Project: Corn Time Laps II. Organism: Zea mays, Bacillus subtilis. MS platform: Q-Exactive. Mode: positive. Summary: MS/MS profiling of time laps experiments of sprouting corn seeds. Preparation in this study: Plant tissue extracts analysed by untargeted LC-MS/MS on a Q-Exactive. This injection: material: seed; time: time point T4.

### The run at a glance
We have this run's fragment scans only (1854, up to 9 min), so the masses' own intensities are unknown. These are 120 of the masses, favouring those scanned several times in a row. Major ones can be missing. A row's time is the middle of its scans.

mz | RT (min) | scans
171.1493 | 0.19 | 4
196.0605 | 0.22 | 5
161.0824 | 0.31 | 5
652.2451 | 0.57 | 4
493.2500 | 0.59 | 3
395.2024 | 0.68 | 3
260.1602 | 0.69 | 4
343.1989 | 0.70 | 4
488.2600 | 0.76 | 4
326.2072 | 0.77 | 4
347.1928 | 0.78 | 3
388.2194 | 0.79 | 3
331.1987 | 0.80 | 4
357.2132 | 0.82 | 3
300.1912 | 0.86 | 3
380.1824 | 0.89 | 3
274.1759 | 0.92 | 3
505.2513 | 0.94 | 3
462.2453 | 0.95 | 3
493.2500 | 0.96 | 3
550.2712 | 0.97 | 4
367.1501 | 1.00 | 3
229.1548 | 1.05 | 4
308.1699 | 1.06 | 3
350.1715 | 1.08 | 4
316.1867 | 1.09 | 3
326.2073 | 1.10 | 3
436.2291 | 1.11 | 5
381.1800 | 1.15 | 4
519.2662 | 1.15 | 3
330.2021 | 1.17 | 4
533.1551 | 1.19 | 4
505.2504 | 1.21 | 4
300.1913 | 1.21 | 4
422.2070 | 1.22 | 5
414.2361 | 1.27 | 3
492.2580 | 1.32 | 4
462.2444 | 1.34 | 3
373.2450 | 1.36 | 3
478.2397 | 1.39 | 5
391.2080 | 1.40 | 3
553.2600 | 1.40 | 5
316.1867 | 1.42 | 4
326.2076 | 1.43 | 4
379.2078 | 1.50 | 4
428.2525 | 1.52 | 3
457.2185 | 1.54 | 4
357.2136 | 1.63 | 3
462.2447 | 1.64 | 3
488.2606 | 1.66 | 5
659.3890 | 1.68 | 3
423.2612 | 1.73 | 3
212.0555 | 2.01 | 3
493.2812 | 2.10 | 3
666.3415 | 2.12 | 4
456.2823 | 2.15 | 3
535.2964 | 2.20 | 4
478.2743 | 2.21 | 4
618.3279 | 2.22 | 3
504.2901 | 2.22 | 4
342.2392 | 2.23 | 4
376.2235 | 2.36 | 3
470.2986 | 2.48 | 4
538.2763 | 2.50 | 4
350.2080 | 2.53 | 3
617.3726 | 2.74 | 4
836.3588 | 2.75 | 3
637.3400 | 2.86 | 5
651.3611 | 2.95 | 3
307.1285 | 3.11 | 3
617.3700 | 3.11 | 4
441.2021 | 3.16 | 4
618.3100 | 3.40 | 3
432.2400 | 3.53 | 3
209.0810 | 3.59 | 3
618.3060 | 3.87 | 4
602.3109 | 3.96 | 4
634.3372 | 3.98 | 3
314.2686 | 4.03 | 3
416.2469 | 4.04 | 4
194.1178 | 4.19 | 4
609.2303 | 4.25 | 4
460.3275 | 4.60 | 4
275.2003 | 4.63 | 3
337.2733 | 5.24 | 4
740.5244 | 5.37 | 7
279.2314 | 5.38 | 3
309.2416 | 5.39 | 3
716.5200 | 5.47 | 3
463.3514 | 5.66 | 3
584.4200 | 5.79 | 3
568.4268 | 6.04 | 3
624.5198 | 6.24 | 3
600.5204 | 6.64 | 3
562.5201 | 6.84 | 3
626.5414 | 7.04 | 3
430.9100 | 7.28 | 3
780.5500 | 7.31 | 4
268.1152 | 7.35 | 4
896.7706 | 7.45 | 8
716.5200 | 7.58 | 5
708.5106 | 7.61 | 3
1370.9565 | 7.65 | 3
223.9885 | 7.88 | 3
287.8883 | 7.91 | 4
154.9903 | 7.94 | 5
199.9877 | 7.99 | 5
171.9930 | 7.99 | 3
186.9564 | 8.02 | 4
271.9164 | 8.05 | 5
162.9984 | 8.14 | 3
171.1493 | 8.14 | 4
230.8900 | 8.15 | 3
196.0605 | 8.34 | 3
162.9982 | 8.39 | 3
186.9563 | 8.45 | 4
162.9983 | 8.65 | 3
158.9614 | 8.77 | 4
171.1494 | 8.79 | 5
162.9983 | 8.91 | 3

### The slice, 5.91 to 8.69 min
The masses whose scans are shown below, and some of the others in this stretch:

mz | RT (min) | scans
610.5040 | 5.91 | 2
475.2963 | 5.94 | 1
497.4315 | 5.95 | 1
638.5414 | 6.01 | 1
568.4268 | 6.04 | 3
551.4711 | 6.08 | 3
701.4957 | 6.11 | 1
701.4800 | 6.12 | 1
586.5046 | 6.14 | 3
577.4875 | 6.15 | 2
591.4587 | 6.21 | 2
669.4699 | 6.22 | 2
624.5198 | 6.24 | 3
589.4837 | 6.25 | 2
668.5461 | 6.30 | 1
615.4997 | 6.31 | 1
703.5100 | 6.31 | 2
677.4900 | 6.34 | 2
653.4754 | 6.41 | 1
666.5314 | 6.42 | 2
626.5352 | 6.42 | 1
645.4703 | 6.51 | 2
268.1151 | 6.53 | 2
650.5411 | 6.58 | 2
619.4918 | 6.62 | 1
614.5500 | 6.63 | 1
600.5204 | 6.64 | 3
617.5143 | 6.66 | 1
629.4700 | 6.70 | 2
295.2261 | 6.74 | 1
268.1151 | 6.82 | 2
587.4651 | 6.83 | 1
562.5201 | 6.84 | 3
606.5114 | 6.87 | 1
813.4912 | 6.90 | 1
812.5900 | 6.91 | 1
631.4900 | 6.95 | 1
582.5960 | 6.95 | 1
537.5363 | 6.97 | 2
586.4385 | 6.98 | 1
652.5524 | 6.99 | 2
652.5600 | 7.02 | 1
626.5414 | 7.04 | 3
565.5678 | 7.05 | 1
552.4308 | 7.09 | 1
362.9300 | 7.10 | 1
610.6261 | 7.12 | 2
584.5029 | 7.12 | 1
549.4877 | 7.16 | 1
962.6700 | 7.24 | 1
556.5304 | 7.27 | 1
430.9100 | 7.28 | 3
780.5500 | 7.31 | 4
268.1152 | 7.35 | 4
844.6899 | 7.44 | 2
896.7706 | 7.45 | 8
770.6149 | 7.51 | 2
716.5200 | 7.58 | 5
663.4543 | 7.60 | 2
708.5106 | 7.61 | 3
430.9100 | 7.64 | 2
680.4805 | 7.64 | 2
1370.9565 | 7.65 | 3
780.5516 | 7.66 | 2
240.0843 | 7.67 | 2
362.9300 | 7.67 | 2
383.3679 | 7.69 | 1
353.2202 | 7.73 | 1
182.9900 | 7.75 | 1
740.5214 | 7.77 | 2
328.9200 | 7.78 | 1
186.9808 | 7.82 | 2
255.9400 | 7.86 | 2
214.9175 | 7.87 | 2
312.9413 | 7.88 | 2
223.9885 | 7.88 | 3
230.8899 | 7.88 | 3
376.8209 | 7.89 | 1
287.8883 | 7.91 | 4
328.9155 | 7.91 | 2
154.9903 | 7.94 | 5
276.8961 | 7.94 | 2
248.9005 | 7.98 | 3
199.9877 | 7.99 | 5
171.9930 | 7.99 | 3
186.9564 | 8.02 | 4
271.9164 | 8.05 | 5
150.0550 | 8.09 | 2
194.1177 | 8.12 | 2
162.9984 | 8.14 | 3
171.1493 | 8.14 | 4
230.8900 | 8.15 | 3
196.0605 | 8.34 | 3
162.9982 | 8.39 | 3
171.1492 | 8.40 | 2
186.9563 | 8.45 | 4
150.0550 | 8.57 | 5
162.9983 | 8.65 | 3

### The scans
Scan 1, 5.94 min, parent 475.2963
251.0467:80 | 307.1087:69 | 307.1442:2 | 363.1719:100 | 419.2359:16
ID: [M+H]+ of C28H43O4P; best candidate, uncertain: bis(2,4-ditert-butylphenyl) hydrogen phosphate, CC(C)(C)c1ccc(OP(=O)(O)Oc2ccc(C(C)(C)C)cc2C(C)(C)C)c(C(C)(C)C)c1. (p = 0.59).
Structure candidates for C28H43O4P [M+H]+, most likely first: bis(2,4-ditert-butylphenyl) hydrogen phosphate, CC(C)(C)c1ccc(OP(=O)(O)Oc2ccc(C(C)(C)C)cc2C(C)(C)C)c(C(C)(C)C)c1 0.59; none of these 0.41
Peak formulas, by exact mass: 251.0467: C12H12O4P+; 307.1087: C16H20O4P+; 363.1719: C20H28O4P+; 419.2359: C24H36O4P+

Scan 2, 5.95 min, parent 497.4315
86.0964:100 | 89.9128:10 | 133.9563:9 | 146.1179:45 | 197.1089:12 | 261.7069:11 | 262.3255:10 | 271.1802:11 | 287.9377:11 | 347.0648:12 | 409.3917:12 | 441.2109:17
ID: C29H57N2O4+; most likely C29H56N2O4 as [M+H]+. No structure assigned. (p = 0.87). Class: Carboxylic acids and derivatives. This scan alone may not settle the call.
Peak formulas, by exact mass: 86.0964: C5H12N+; 146.1179: C7H16NO2+

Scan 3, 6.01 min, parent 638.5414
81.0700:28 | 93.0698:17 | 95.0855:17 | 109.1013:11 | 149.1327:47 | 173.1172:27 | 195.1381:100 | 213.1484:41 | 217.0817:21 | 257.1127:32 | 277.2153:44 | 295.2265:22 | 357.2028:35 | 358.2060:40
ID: Fragments with one fitting formula: 149.1327 C11H17+, 109.1013 C8H13+, 95.0855 C7H11+, 93.0698 C7H9+, 81.0700 C6H9+.

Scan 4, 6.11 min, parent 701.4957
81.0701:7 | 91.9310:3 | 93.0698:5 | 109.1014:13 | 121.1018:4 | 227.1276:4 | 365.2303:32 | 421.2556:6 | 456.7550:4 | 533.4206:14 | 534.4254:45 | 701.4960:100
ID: Fragments with one fitting formula: 121.1018 C9H13+, 109.1014 C8H13+, 93.0698 C7H9+, 81.0701 C6H9+. Tentative formulas, best first: C40H70NaO8+ 0.27.

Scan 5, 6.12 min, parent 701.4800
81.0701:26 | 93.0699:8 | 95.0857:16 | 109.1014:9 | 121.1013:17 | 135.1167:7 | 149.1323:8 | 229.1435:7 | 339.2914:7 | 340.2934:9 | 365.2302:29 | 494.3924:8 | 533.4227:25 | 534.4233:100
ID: Fragments with one fitting formula: 149.1323 C11H17+, 135.1167 C10H15+, 121.1013 C9H13+, 109.1014 C8H13+, 95.0857 C7H11+, 93.0699 C7H9+, 81.0701 C6H9+.

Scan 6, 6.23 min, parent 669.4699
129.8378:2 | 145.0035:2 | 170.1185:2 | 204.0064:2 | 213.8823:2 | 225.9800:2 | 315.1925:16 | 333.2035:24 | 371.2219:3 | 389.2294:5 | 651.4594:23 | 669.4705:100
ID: Precursor loses H2O to 651.4594. Fragments with one fitting formula: 170.1185 C9H16NO2+.

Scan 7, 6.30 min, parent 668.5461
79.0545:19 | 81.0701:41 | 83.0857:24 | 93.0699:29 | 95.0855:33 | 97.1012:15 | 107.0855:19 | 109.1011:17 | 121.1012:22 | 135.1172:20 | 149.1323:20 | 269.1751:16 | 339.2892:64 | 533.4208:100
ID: Ion formula probably C39H74NO7+. (p = 0.85).
Peak formulas, by exact mass: 79.0545: C6H7+; 81.0701: C6H9+; 83.0857: C6H11+; 93.0699: C7H9+; 95.0855: C7H11+; 97.1012: C7H13+; 107.0855: C8H11+; 109.1011: C8H13+; 121.1012: C9H13+; 135.1172: C10H15+; 149.1323: C11H17+; 269.1751: C15H25O4+; 339.2892: C21H39O3+

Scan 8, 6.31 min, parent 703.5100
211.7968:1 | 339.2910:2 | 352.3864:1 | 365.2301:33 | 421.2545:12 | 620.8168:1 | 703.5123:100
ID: Ion formula probably C38H73NO8P+. The selected precursor is its M+1 isotope peak.

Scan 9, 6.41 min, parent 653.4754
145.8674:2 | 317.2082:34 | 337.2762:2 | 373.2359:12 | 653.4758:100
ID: Ion formula probably C39H66NaO6+.
Peak formulas, by exact mass: 317.2082: C18H30NaO3+; 653.4758: C39H66NaO6+ (precursor)

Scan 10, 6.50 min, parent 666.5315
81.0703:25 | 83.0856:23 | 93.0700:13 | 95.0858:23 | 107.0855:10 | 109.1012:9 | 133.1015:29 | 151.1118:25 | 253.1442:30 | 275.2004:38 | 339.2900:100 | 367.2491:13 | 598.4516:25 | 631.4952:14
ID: Ion formula probably C39H72NO7+.
Peak formulas, by exact mass: 81.0703: C6H9+; 83.0856: C6H11+; 93.0700: C7H9+; 95.0858: C7H11+; 107.0855: C8H11+; 109.1012: C8H13+; 133.1015: C10H13+; 151.1118: C10H15O+; 253.1442: C14H21O4+; 275.2004: C18H27O2+; 339.2900: C21H39O3+; 367.2491: C21H35O5+; 631.4952: C39H67O6+

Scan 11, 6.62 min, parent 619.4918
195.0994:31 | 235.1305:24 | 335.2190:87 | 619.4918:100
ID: Tentative formulas, best first: C36H68NaO6+ 0.14.

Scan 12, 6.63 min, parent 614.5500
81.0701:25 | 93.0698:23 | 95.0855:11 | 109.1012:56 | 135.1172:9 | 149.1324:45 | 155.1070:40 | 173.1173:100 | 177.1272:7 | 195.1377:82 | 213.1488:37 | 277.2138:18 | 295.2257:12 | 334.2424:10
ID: Tentative formulas, best first: C40H72NO3+ 0.72. Under C40H72NO3+: fragments: 295.2257 C18H31O3+, 213.1488 C12H21O3+, 195.1377 C12H19O2+, 177.1272 C12H17O+, 173.1173 C9H17O3+, 155.1070 C9H15O2+, 149.1324 C11H17+, 135.1172 C10H15+, 109.1012 C8H13+, 95.0855 C7H11+, 93.0698 C7H9+, 81.0701 C6H9+.

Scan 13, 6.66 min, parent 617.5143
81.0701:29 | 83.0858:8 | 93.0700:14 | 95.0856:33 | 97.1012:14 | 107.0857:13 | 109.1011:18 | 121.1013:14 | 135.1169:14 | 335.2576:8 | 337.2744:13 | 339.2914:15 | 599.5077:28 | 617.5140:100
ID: Ion formula probably C39H69O5+. (p = 0.70).
Peak formulas, by exact mass: 81.0701: C6H9+; 83.0858: C6H11+; 93.0700: C7H9+; 95.0856: C7H11+; 97.1012: C7H13+; 107.0857: C8H11+; 109.1011: C8H13+; 121.1013: C9H13+; 135.1169: C10H15+; 335.2576: C21H35O3+; 337.2744: C21H37O3+; 339.2914: C21H39O3+; 617.5140: C39H69O5+ (precursor)

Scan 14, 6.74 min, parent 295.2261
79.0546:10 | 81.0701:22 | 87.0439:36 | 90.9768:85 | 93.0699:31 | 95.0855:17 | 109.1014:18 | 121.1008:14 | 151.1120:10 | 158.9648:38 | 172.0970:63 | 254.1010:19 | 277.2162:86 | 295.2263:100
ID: Ion formula probably C18H31O3+. (p = 0.76).
Peak formulas, by exact mass: 79.0546: C6H7+; 81.0701: C6H9+; 87.0439: C4H7O2+; 93.0699: C7H9+; 95.0855: C7H11+; 109.1014: C8H13+; 121.1008: C9H13+; 151.1120: C10H15O+; 277.2162: C18H29O2+; 295.2263: C18H31O3+ (precursor)

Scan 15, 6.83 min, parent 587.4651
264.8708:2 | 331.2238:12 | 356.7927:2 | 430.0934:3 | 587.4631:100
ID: Ion formula probably C35H64NaO5+. This scan alone may not settle the call. (p = 0.73).
Peak formulas, by exact mass: 331.2238: C19H32NaO3+; 587.4631: C35H64NaO5+ (precursor)

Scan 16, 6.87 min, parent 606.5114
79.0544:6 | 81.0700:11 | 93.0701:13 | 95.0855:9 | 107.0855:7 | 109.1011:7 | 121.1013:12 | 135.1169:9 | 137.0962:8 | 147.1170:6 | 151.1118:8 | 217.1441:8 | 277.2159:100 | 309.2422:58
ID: C37H68NO5+; most likely C37H64O5 as [M+NH4]+. No structure assigned. (p = 0.80). Class: Glycerolipids.
Peak formulas, by exact mass: 79.0544: C6H7+; 81.0700: C6H9+; 93.0701: C7H9+; 95.0855: C7H11+; 107.0855: C8H11+; 109.1011: C8H13+; 121.1013: C9H13+; 135.1169: C10H15+; 137.0962: C9H13O+; 147.1170: C11H15+; 151.1118: C10H15O+; 217.1441: C11H21O4+; 277.2159: C18H29O2+; 309.2422: C19H33O3+

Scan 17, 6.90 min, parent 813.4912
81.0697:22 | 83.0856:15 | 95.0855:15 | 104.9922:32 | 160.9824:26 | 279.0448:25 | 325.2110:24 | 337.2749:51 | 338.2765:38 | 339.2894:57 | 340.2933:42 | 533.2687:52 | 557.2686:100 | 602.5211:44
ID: Fragments with one fitting formula: 95.0855 C7H11+, 83.0856 C6H11+, 81.0697 C6H9+.

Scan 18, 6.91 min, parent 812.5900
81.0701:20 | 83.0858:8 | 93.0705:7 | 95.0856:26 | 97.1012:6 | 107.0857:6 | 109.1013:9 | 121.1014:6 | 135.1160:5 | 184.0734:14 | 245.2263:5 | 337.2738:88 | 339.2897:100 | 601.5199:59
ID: Fragments with one fitting formula: 121.1014 C9H13+, 109.1013 C8H13+, 107.0857 C8H11+, 97.1012 C7H13+, 95.0856 C7H11+, 93.0705 C7H9+, 83.0858 C6H11+, 81.0701 C6H9+.

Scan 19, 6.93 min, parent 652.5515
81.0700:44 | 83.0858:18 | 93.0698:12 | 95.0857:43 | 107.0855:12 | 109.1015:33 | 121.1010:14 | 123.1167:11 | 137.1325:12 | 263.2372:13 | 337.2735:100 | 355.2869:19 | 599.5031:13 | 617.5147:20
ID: Ion formula probably C39H74NO6+.
Peak formulas, by exact mass: 81.0700: C6H9+; 83.0858: C6H11+; 93.0698: C7H9+; 95.0857: C7H11+; 107.0855: C8H11+; 109.1015: C8H13+; 121.1010: C9H13+; 123.1167: C9H15+; 137.1325: C10H17+; 263.2372: C18H31O+; 337.2735: C21H37O3+; 355.2869: C24H37NO+•; 599.5031: C39H67O4+; 617.5147: C39H69O5+

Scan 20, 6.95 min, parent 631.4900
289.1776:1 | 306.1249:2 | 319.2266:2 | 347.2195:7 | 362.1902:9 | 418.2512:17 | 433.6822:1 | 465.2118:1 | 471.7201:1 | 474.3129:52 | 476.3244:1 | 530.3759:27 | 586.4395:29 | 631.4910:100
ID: Ion formula probably C37H68NaO6+. This scan alone may not settle the call. Much of the strong signal is not assigned to this ion.

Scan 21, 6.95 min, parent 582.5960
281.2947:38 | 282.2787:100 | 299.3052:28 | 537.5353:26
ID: Tentatively N-[2-(hexadecanoylamino)ethyl]octadecanamide, CCCCCCCCCCCCCCCCCC(=O)NCCNC(=O)CCCCCCCCCCCCCCC or a related isomer (C36H72N2O2, [M+NH4]+). (p = 0.65).
Peak formulas, by exact mass: 281.2947: C18H37N2+; 282.2787: C18H36NO+; 299.3052: C18H39N2O+; 537.5353: C34H69N2O2+

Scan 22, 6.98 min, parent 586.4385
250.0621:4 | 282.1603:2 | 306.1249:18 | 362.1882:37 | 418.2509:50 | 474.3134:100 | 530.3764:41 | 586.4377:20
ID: C36H61NO3P+; most likely C36H60NO3P as [M+H]+. No structure assigned. (p = 0.82). Class: Benzene and substituted derivatives.
Structure candidates for C36H60NO3P [M+H]+, most likely first: CCCCN(CCCC)P(=O)(Oc1ccc(C(C)(C)C)cc1C(C)(C)C)Oc1ccc(C(C)(C)C)cc1C(C)(C)C (in silico) 0.11; CC(C)(C)c1cc(C(C)(C)C)c(OP(N)(=O)Oc2c(C(C)(C)C)cc(C(C)(C)C)cc2C(C)(C)C)c(C(C)(C)C)c1 (in silico) 0.03; none of these 0.86
Peak formulas, by exact mass: 306.1249: C16H21NO3P+; 362.1882: C20H29NO3P+; 418.2509: C24H37NO3P+; 474.3134: C28H45NO3P+; 530.3764: C32H53NO3P+; 586.4377: C36H61NO3P+ (precursor)

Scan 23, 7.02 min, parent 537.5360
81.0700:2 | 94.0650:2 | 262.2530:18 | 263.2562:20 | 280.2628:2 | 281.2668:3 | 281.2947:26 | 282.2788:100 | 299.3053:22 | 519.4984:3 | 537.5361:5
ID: Tentatively N-[2-(hexadecanoylamino)ethyl]hexadecanamide, CCCCCCCCCCCCCCCC(=O)NCCNC(=O)CCCCCCCCCCCCCCC or a related isomer (C34H68N2O2, [M+H]+). (p = 0.66). Class: Fatty Acyls. This scan alone may not settle the call.
Peak formulas, by exact mass: 262.2530: C18H32N+; 281.2947: C18H37N2+; 282.2788: C18H36NO+; 299.3053: C18H39N2O+; 537.5361: C34H69N2O2+ (precursor)

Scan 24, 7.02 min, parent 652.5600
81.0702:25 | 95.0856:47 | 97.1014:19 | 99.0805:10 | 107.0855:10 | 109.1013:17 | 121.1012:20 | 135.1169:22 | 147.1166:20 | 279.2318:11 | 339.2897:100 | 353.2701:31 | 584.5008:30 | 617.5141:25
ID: Fragments with one fitting formula: 147.1166 C11H15+, 135.1169 C10H15+, 121.1012 C9H13+, 109.1013 C8H13+, 107.0855 C8H11+, 97.1014 C7H13+, 95.0856 C7H11+, 81.0702 C6H9+.

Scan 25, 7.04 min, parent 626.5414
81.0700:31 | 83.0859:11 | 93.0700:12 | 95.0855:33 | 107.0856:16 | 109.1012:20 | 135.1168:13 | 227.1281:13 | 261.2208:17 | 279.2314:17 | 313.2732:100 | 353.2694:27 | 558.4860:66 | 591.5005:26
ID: Fragments with one fitting formula: 135.1168 C10H15+, 109.1012 C8H13+, 107.0856 C8H11+, 95.0855 C7H11+, 93.0700 C7H9+, 83.0859 C6H11+, 81.0700 C6H9+.

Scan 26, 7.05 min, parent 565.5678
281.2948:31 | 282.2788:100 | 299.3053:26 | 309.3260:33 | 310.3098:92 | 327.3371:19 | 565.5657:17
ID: Likely N-[2-(hexadecanoylamino)ethyl]octadecanamide, CCCCCCCCCCCCCCCCCC(=O)NCCNC(=O)CCCCCCCCCCCCCCC or a close isomer (C36H72N2O2, [M+H]+). (p = 0.73). Class: Fatty Acyls.
Peak formulas, by exact mass: 281.2948: C18H37N2+; 282.2788: C18H36NO+; 299.3053: C18H39N2O+; 309.3260: C20H41N2+; 310.3098: C20H40NO+; 327.3371: C20H43N2O+; 565.5657: C36H73N2O2+ (precursor)

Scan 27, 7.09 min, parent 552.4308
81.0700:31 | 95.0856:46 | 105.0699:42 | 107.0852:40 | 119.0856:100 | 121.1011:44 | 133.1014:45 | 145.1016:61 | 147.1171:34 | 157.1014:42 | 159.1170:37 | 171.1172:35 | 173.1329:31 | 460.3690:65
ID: Fragments with one fitting formula: 173.1329 C13H17+, 171.1172 C13H15+, 159.1170 C12H15+, 157.1014 C12H13+, 147.1171 C11H15+, 145.1016 C11H13+, 133.1014 C10H13+, 121.1011 C9H13+, 119.0856 C9H11+, 107.0852 C8H11+, 105.0699 C8H9+, 95.0856 C7H11+, 81.0700 C6H9+. Tentative formulas, best first: C38H54N3+ 0.08.

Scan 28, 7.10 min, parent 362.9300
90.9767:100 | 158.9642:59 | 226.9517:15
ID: Likely salt cluster ion. (p = 0.97)

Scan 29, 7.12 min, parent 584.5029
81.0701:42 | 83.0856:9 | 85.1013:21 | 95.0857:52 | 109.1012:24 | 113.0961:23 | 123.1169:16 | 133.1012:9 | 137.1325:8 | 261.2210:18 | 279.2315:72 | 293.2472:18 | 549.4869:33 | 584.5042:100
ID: Tentatively the lipid Cer 36:3;O2 (C36H67NO3, [M+Na]+). This ion alone may not settle the call. (p = 0.56).
Peak formulas, by exact mass: 81.0701: C6H9+; 83.0856: C6H11+; 85.1013: C6H13+; 95.0857: C7H11+; 109.1012: C8H13+; 113.0961: C7H13O+; 123.1169: C9H15+; 133.1012: C10H13+; 137.1325: C10H17+; 261.2210: C18H29O+; 279.2315: C18H31O2+; 293.2472: C19H33O2+; 584.5042: C36H67NNaO3+ (precursor)

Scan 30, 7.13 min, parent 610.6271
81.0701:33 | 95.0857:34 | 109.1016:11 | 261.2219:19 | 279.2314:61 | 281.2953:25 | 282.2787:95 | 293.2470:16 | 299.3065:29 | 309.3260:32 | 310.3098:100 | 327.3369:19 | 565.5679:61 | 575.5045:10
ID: Precursor loses C2H7N to 565.5679. Fragments with one fitting formula: 109.1016 C8H13+, 95.0857 C7H11+, 81.0701 C6H9+.

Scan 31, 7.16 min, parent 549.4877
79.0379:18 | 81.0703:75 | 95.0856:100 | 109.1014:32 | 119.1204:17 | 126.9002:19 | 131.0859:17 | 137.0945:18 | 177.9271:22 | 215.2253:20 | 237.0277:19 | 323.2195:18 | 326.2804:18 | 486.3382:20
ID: Ion formula probably C35H65O4+. (p = 0.51).
Peak formulas, by exact mass: 81.0703: C6H9+; 95.0856: C7H11+; 109.1014: C8H13+; 131.0859: C10H11+

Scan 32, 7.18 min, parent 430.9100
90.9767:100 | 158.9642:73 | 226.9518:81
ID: Likely salt cluster ion. (p = 0.80)

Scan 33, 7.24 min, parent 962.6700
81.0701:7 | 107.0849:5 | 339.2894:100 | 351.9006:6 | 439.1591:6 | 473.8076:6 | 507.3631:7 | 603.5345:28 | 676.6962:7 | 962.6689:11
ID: C51H97NO13P+; most likely C51H93O13P as [M+NH4]+. No structure assigned. (p = 0.74).
Peak formulas, by exact mass: 81.0701: C6H9+; 107.0849: C8H11+; 339.2894: C21H39O3+; 507.3631: C37H47O+; 603.5345: C39H71O4+; 676.6962: C45H90NO2+; 962.6689: C51H97NO13P+ (precursor)

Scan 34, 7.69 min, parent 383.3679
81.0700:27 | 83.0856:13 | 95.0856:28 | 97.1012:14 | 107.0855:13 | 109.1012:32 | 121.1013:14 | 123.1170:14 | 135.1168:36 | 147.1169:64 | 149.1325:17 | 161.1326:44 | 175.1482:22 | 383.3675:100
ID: The ion is C28H47+. (p = 1.00). Class: Steroids and steroid derivatives.
Peak formulas, by exact mass: 81.0700: C6H9+; 83.0856: C6H11+; 95.0856: C7H11+; 97.1012: C7H13+; 107.0855: C8H11+; 109.1012: C8H13+; 121.1013: C9H13+; 123.1170: C9H15+; 135.1168: C10H15+; 147.1169: C11H15+; 149.1325: C11H17+; 161.1326: C12H17+; 175.1482: C13H19+; 383.3675: C28H47+ (precursor)

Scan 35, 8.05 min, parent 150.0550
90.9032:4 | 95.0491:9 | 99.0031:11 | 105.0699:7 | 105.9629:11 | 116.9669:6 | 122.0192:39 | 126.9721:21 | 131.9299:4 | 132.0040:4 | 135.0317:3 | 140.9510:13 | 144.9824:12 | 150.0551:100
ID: Ion formula probably C8H8NO2+.

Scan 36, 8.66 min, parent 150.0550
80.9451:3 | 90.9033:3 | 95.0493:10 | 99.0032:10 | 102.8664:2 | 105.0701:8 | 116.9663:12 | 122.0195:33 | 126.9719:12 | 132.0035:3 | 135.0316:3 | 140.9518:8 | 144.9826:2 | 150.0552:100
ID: Ion formula probably C8H8NO2+.

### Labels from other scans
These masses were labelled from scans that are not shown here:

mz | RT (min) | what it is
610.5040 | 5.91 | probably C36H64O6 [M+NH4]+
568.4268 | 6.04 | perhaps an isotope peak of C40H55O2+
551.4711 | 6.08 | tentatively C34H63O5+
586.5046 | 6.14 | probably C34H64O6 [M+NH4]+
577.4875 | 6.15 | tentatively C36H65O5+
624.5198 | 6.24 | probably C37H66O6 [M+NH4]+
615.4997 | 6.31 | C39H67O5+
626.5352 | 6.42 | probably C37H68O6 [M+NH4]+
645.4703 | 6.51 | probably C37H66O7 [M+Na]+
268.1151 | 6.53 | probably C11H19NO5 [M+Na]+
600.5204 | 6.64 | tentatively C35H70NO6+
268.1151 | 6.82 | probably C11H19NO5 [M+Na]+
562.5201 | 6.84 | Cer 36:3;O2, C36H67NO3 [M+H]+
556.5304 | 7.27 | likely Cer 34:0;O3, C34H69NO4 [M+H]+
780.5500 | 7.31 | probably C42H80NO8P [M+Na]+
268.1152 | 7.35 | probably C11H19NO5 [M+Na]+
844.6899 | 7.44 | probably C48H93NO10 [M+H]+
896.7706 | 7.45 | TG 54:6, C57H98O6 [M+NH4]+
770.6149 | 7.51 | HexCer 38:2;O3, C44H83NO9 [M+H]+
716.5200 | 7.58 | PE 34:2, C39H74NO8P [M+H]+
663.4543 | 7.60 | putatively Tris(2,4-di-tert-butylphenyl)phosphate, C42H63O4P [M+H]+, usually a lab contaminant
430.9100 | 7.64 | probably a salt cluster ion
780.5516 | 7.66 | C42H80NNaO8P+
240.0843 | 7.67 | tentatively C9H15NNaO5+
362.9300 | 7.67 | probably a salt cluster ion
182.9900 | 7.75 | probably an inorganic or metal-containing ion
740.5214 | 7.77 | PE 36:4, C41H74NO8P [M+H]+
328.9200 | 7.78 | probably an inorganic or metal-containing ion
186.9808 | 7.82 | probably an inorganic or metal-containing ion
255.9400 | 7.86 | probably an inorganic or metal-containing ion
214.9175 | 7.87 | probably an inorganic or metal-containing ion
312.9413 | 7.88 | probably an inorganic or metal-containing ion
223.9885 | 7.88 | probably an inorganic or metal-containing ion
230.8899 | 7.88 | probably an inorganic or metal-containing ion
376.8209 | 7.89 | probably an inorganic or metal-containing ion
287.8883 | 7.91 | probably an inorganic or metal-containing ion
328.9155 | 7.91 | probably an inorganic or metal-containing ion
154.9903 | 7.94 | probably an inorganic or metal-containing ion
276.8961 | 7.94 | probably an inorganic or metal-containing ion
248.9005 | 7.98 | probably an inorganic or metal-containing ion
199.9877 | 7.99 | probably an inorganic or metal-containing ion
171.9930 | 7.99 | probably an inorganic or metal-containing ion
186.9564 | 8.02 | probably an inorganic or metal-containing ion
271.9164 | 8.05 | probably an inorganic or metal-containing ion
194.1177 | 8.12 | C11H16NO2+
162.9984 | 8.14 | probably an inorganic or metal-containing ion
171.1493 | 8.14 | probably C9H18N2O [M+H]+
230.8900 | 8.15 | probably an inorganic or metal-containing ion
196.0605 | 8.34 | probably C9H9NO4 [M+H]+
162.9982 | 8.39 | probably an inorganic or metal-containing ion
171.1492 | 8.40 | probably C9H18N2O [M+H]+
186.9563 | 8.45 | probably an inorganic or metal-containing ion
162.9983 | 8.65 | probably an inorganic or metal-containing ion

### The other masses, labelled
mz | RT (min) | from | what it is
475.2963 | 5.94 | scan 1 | tentatively bis(2,4-ditert-butylphenyl) hydrogen phosphate, C28H43O4P [M+H]+, usually a lab contaminant
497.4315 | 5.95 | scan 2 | probably C29H56N2O4 [M+H]+
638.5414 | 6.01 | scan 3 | unknown
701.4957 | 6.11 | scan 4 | unknown
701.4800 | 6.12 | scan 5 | unknown
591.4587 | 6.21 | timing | probably [M+Na]+ of the molecule that gives 586.5046 (C34H64O6)
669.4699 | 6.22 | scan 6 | unknown
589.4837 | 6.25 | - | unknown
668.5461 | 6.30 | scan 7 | tentatively C39H74NO7+
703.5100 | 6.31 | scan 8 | perhaps an isotope peak of C38H73NO8P+
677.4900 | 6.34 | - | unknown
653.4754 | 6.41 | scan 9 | tentatively C39H66NaO6+
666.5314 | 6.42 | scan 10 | tentatively C39H72NO7+
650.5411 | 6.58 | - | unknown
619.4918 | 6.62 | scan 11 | unknown
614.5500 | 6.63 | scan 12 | unknown
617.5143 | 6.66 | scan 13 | tentatively C39H69O5+
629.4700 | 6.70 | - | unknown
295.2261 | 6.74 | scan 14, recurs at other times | tentatively C18H31O3+ (perhaps background, or a peak's tail)
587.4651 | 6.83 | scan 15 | tentatively C35H64NaO5+
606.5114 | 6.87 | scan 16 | probably C37H64O5 [M+NH4]+
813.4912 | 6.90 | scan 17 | unknown
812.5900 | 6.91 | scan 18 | unknown
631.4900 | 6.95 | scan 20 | tentatively C37H68NaO6+ (the spectrum may be mixed)
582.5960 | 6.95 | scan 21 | tentatively N-[2-(hexadecanoylamino)ethyl]octadecanamide or an isomer, C36H72N2O2 [M+NH4]+, usually a lab contaminant
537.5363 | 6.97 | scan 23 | tentatively N-[2-(hexadecanoylamino)ethyl]hexadecanamide or an isomer, C34H68N2O2 [M+H]+, usually a lab contaminant
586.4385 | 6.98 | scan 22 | probably C36H60NO3P [M+H]+
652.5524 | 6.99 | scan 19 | tentatively C39H74NO6+
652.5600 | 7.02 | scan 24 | unknown
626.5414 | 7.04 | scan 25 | unknown
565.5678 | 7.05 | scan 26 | likely N-[2-(hexadecanoylamino)ethyl]octadecanamide or an isomer, C36H72N2O2 [M+H]+, usually a lab contaminant
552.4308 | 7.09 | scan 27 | unknown
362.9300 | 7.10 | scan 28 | probably a salt cluster ion
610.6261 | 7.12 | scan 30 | unknown
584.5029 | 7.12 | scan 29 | tentatively Cer 36:3;O2, C36H67NO3 [M+Na]+
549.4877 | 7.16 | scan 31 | tentatively C35H65O4+
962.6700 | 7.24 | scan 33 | probably C51H93O13P [M+NH4]+
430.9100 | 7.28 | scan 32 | probably a salt cluster ion
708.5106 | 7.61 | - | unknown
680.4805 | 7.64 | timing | probably [M+NH4]+ of the molecule that gives 663.4543 (putatively Tris(2,4-di-tert-butylphenyl)phosphate), usually a lab contaminant
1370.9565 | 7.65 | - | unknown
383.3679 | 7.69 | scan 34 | C28H47+
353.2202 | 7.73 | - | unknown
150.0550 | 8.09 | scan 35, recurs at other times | tentatively C8H8NO2+ (perhaps background, or a peak's tail)
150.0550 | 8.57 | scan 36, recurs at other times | tentatively C8H8NO2+ (perhaps background, or a peak's tail)

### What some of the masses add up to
- At 6.14 min, 2 masses probably come from one molecule, C34H64O6: 586.5046 [M+NH4]+ and 591.4587 [M+Na]+.
- At 7.60 min, 2 masses probably come from one molecule, putatively Tris(2,4-di-tert-butylphenyl)phosphate (C42H63O4P), usually a lab contaminant: 663.4543 [M+H]+ and 680.4805 [M+NH4]+.